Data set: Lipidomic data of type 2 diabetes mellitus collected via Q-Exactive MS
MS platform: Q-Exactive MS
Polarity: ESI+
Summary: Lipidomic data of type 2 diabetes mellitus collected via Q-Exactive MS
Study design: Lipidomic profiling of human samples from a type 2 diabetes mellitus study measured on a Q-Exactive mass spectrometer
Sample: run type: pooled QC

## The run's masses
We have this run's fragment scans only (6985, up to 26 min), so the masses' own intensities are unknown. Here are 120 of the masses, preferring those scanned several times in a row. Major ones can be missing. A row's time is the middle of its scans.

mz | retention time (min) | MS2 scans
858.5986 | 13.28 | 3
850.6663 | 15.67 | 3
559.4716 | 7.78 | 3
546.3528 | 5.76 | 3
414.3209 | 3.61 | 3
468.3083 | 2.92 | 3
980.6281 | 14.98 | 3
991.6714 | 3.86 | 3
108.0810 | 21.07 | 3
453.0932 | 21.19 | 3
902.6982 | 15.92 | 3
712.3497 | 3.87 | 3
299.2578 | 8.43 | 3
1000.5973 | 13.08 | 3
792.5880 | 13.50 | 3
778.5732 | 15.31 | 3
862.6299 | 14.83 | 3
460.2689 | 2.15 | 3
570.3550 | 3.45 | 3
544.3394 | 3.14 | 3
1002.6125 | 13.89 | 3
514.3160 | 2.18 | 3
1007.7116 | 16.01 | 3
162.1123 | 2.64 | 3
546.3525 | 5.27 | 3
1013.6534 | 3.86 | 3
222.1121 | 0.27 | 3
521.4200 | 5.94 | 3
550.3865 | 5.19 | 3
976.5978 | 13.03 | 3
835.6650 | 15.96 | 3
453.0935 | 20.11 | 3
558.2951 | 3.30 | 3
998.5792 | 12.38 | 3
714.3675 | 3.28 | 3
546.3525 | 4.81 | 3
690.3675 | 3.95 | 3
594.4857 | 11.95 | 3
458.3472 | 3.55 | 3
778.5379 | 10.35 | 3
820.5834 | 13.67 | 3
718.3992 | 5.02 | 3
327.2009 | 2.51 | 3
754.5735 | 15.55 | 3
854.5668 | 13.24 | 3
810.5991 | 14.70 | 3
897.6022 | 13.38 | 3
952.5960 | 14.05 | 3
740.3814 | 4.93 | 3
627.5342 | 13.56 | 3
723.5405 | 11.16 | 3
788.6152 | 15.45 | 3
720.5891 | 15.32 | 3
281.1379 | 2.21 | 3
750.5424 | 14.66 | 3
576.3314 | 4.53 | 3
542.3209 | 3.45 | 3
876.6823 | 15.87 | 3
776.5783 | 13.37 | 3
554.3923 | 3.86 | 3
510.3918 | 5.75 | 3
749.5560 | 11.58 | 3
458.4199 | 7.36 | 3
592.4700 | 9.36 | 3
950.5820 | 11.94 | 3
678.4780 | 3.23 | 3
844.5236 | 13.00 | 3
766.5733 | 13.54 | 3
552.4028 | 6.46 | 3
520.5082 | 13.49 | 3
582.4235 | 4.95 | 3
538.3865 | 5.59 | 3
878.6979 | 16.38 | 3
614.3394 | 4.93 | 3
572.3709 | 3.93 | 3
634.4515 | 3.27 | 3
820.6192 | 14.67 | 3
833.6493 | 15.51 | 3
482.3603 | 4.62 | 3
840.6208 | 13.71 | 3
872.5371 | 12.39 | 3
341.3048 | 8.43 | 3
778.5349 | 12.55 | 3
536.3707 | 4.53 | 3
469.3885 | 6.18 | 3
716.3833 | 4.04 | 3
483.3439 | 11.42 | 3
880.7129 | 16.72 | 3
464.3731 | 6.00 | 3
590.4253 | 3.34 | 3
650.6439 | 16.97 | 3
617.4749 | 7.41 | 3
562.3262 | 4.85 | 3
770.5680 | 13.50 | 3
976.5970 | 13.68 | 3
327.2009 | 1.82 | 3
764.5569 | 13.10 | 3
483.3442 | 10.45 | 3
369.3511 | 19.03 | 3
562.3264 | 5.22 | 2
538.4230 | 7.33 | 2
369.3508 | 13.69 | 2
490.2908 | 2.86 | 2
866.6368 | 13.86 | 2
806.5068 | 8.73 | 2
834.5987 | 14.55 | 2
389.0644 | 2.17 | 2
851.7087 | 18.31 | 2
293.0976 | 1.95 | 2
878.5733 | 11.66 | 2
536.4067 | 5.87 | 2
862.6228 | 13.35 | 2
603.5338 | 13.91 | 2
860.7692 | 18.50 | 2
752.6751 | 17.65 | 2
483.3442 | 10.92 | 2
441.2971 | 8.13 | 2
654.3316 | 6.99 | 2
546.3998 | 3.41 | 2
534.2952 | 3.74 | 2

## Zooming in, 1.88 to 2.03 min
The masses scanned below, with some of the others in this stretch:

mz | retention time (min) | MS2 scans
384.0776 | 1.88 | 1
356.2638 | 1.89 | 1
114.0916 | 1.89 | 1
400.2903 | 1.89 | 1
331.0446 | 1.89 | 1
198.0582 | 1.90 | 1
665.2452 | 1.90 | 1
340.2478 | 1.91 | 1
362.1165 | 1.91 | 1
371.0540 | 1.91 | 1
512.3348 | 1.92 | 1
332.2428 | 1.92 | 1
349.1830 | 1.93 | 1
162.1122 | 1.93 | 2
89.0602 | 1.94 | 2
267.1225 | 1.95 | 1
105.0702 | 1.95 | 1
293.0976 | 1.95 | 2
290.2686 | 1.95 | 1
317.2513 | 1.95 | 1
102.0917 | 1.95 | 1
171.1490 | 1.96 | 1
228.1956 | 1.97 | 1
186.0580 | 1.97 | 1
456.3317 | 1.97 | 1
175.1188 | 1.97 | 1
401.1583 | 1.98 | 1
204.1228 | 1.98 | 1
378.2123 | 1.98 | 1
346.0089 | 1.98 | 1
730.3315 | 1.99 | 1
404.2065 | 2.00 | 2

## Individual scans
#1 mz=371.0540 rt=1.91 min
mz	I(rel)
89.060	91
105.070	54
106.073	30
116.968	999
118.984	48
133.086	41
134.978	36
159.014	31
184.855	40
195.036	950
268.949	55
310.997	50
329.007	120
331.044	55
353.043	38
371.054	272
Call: Likely metal adduct ion.

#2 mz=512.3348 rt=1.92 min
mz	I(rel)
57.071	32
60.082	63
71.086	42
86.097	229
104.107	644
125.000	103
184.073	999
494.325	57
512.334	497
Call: A weak lead: LPC 16:0;O, C24H50NO8P, [M+H]+.
Peaks: 512.334: precursor; 494.325: C24H49NO7P+ loss of H2O; 184.073: C5H15NO4P+; 125.000: C2H6O4P+; 104.107: C5H14NO+; 86.097: C5H12N+; 71.086: C5H11+; 60.082: C3H10N+

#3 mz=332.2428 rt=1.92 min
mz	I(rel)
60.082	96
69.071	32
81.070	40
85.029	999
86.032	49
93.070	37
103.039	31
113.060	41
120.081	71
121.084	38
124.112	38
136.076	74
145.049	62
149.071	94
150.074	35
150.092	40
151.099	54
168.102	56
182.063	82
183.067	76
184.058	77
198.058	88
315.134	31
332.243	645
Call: Fragments are those of a acylcarnitine. Mass fits CAR 10:0;O, C17H33NO5, as [M+H]+. The places of the oxygens and of any double bond are not determined.
Peaks: 332.243: precursor; 168.102: C9H14NO2+; 150.092: C9H12NO+; 145.049: C6H9O4+ loss of C11H25NO; 136.076: C8H10NO+; 120.081: C8H10N+; 113.060: C6H9O2+; 85.029: C4H5O2+; 60.082: C3H10N+

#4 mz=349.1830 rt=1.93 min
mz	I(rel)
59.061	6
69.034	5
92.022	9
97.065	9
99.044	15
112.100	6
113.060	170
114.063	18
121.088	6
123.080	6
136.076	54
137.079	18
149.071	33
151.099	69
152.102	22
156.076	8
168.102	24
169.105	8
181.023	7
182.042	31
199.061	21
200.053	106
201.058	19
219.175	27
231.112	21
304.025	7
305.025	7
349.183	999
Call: Ion formula probably C14H30NaO8+. Another ion of the same compound would help confirm this.

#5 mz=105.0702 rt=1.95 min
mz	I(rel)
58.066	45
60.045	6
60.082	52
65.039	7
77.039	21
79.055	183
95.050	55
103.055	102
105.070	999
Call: Ion formula C8H9+; adduct and structure open.

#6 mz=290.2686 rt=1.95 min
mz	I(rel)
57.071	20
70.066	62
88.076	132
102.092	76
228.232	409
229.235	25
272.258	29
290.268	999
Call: Tentatively 2-[decyl-[2-(2-hydroxyethoxy)ethyl]amino]ethanol, CCCCCCCCCCN(CCO)CCOCCO or a related isomer (C16H35NO3, [M+H]+). Class: Organonitrogen compounds.
Peaks: 290.268: precursor; 228.232: C14H30NO+ loss of C2H6O2; 102.092: C5H12NO+ loss of C11H24O2; 88.076: C4H10NO+; 70.066: C4H8N+; 57.071: C4H9+

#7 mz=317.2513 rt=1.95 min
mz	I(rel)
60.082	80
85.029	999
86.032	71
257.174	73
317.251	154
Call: Ion formula C17H34NO4+; adduct and structure open. Class: Fatty Acyls. The selected precursor is its M+1 isotope peak.

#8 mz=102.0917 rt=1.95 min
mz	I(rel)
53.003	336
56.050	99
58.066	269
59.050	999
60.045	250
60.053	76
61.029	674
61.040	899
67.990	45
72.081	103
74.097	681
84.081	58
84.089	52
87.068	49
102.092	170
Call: Ion formula probably C5H12NO+.
Peaks: 102.092: precursor; 84.081: C5H10N+ loss of H2O; 74.097: C4H12N+ loss of CO; 72.081: C4H10N+ loss of CH2O; 60.045: C2H6NO+ loss of C3H6; 59.050: C3H7O+ loss of C2H5N; 58.066: C3H8N+ loss of C2H4O; 56.050: C3H6N+ loss of C2H6O

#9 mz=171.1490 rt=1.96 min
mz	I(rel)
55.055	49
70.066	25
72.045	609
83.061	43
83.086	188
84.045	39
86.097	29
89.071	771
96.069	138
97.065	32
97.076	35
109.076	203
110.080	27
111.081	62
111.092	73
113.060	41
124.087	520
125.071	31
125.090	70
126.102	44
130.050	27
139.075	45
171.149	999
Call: Tentatively 3-Cyclohexyl-1,1-dimethylurea, CN(C)C(=O)NC1CCCCC1 (C9H18N2O, [M+H]+).
Structure candidates for C9H18N2O [M+H]+, most likely first: 3-Cyclohexyl-1,1-dimethylurea, CN(C)C(=O)NC1CCCCC1 55%; something else 45%
Peaks: 171.149: precursor; 111.092: C6H11N2+ loss of C3H8O; 109.076: C6H9N2+; 97.076: C5H9N2+ loss of C4H10O; 97.065: C6H9O+ loss of C3H10N2; 89.071: C3H9N2O+ loss of C6H10; 84.045: C4H6NO+ loss of C5H13N; 83.086: C6H11+ loss of C3H8N2O; 83.061: C4H7N2+ loss of C5H12O; 72.045: C3H6NO+ loss of C6H13N; 55.055: C4H7+ loss of C5H12N2O

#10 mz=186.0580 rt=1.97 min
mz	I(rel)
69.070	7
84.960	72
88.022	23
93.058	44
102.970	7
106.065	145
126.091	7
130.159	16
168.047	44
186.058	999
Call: Ion formula probably C8H12NO2S+.
Peaks: 186.058: precursor; 168.047: C8H10NOS+ loss of H2O; 126.091: C7H12NO+ loss of COS; 106.065: C7H8N+ loss of CH4O2S; 93.058: C6H7N+•; 88.022: C3H6NS+ loss of C5H6O2; 69.070: C5H9+ loss of C3H3NO2S

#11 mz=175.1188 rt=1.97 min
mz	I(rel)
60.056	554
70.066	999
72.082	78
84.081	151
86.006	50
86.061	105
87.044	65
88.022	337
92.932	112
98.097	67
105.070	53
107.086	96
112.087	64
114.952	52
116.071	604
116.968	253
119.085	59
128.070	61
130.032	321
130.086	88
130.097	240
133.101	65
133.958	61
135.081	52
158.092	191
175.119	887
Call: Tentatively Arginine, NC(N)=NCCCC(N)C(=O)O (C6H14N4O2, [M+H]+). Class: Carboxylic acids and derivatives.
Structure candidates for C6H14N4O2 [M+H]+, most likely first: Arginine, NC(N)=NCCCC(N)C(=O)O 67%; something else 33%
Peaks: 175.119: precursor; 158.092: C6H12N3O2+ loss of NH3; 130.097: C5H12N3O+ loss of CH3NO; 116.071: C5H10NO2+ loss of CH5N3; 112.087: C5H10N3+ loss of CH5NO2; 87.044: C4H7O2+ loss of C2H8N4; 86.061: C4H8NO+ loss of C2H7N3O; 84.081: C5H10N+ loss of CH5N3O2; 72.082: C4H10N+ loss of C2H5N3O2; 70.066: C4H8N+ loss of C2H7N3O2

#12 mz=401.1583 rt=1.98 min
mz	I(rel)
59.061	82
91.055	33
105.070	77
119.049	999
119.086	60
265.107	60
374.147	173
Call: Likely formula C22H24O7 ([M+H]+, ion C22H25O7+). Class: Benzene and substituted derivatives.
Peaks: 265.107: C14H17O5+ loss of C8H8O2; 119.086: C9H11+; 119.049: C8H7O+; 105.070: C8H9+

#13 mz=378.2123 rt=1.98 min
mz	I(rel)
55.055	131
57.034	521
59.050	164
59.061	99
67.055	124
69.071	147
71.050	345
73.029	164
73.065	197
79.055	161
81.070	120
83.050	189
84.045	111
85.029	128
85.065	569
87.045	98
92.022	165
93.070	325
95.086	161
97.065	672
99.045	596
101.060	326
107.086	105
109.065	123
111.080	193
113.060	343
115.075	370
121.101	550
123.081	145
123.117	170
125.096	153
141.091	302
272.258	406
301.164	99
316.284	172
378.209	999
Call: Ranked ion formulas (unconfirmed): C17H32NO8+ 0.75. If C17H32NO8+: fragment formulas: 301.164 C15H25O6+, 141.091 C8H13O2+, 125.096 C8H13O+, 123.117 C9H15+, 123.081 C8H11O+, 121.101 C9H13+, 115.075 C6H11O2+, 113.060 C6H9O2+, 111.080 C7H11O+, 109.065 C7H9O+, 107.086 C8H11+, 101.060 C5H9O2+, 99.045 C5H7O2+, 97.065 C6H9O+, 95.086 C7H11+, 93.070 C7H9+, 87.045 C4H7O2+, 85.065 C5H9O+, 85.029 C4H5O2+, 83.050 C5H7O+, 81.070 C6H9+, 79.055 C6H7+, 73.065 C4H9O+, 73.029 C3H5O2+, 71.050 C4H7O+, 69.071 C5H9+, 67.055 C5H7+, 59.050 C3H7O+, 57.034 C3H5O+, 55.055 C4H7+.

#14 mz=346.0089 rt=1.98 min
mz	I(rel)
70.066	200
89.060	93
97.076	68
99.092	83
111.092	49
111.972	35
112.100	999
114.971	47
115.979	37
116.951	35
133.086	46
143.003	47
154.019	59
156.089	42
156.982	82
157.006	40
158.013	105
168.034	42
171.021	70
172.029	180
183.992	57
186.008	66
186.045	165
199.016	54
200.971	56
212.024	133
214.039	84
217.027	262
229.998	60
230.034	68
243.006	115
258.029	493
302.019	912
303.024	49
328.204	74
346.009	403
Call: Precursor loses CO2 to 302.019. By mass alone: 99.092 C5H11N2+, 97.076 C5H9N2+, 89.060 C4H9O2+, 70.066 C4H8N+. Often a marker: 70.066 (proline immonium); isomers are possible.

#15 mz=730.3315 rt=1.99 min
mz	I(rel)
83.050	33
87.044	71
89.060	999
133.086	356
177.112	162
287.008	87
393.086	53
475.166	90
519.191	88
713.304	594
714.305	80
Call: By mass alone: 133.086 C6H13O3+, 89.060 C4H9O2+, 87.044 C4H7O2+. Often a marker: 133.086 (polyethylene glycol unit), 89.060 (polyethylene glycol unit); isomers are possible.

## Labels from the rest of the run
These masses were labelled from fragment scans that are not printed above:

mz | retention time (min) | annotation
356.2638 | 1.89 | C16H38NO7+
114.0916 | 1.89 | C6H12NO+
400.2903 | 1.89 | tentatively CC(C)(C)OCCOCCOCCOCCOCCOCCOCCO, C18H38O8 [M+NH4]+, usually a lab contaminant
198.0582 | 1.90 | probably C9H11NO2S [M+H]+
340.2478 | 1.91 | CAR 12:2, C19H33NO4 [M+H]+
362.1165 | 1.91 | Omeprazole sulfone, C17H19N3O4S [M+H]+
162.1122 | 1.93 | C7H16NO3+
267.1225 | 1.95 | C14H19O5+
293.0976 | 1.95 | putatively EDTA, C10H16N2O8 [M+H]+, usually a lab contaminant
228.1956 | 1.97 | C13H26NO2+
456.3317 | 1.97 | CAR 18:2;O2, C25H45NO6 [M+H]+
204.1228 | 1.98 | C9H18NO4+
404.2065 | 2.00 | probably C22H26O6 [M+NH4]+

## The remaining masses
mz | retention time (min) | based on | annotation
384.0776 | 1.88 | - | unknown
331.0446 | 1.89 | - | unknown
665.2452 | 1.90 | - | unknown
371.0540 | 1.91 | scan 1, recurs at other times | probably a metal adduct ion (perhaps background, or a peak's tail)
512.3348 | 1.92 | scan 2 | tentatively LPC 16:0;O, C24H50NO8P [M+H]+
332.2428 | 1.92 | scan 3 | CAR 10:0;O, C17H33NO5 [M+H]+
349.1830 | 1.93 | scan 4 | tentatively C14H30NaO8+
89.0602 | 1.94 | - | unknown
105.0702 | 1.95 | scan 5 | probably C8H9+
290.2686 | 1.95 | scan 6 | tentatively 2-[decyl-[2-(2-hydroxyethoxy)ethyl]amino]ethanol or an isomer, C16H35NO3 [M+H]+, usually a lab contaminant
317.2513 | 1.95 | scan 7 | perhaps an isotope peak of C17H34NO4+
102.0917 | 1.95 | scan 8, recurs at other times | tentatively C5H12NO+ (perhaps background, or a peak's tail)
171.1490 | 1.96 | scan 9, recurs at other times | tentatively 3-Cyclohexyl-1,1-dimethylurea, C9H18N2O [M+H]+ (perhaps background, or a peak's tail)
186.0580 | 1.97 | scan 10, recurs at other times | tentatively C8H12NO2S+ (perhaps background, or a peak's tail)
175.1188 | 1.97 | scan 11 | tentatively Arginine, C6H14N4O2 [M+H]+
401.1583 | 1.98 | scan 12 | probably C22H24O7 [M+H]+
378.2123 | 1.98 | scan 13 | unknown
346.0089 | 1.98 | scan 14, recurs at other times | unknown (perhaps background, or a peak's tail)
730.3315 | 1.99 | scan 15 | unknown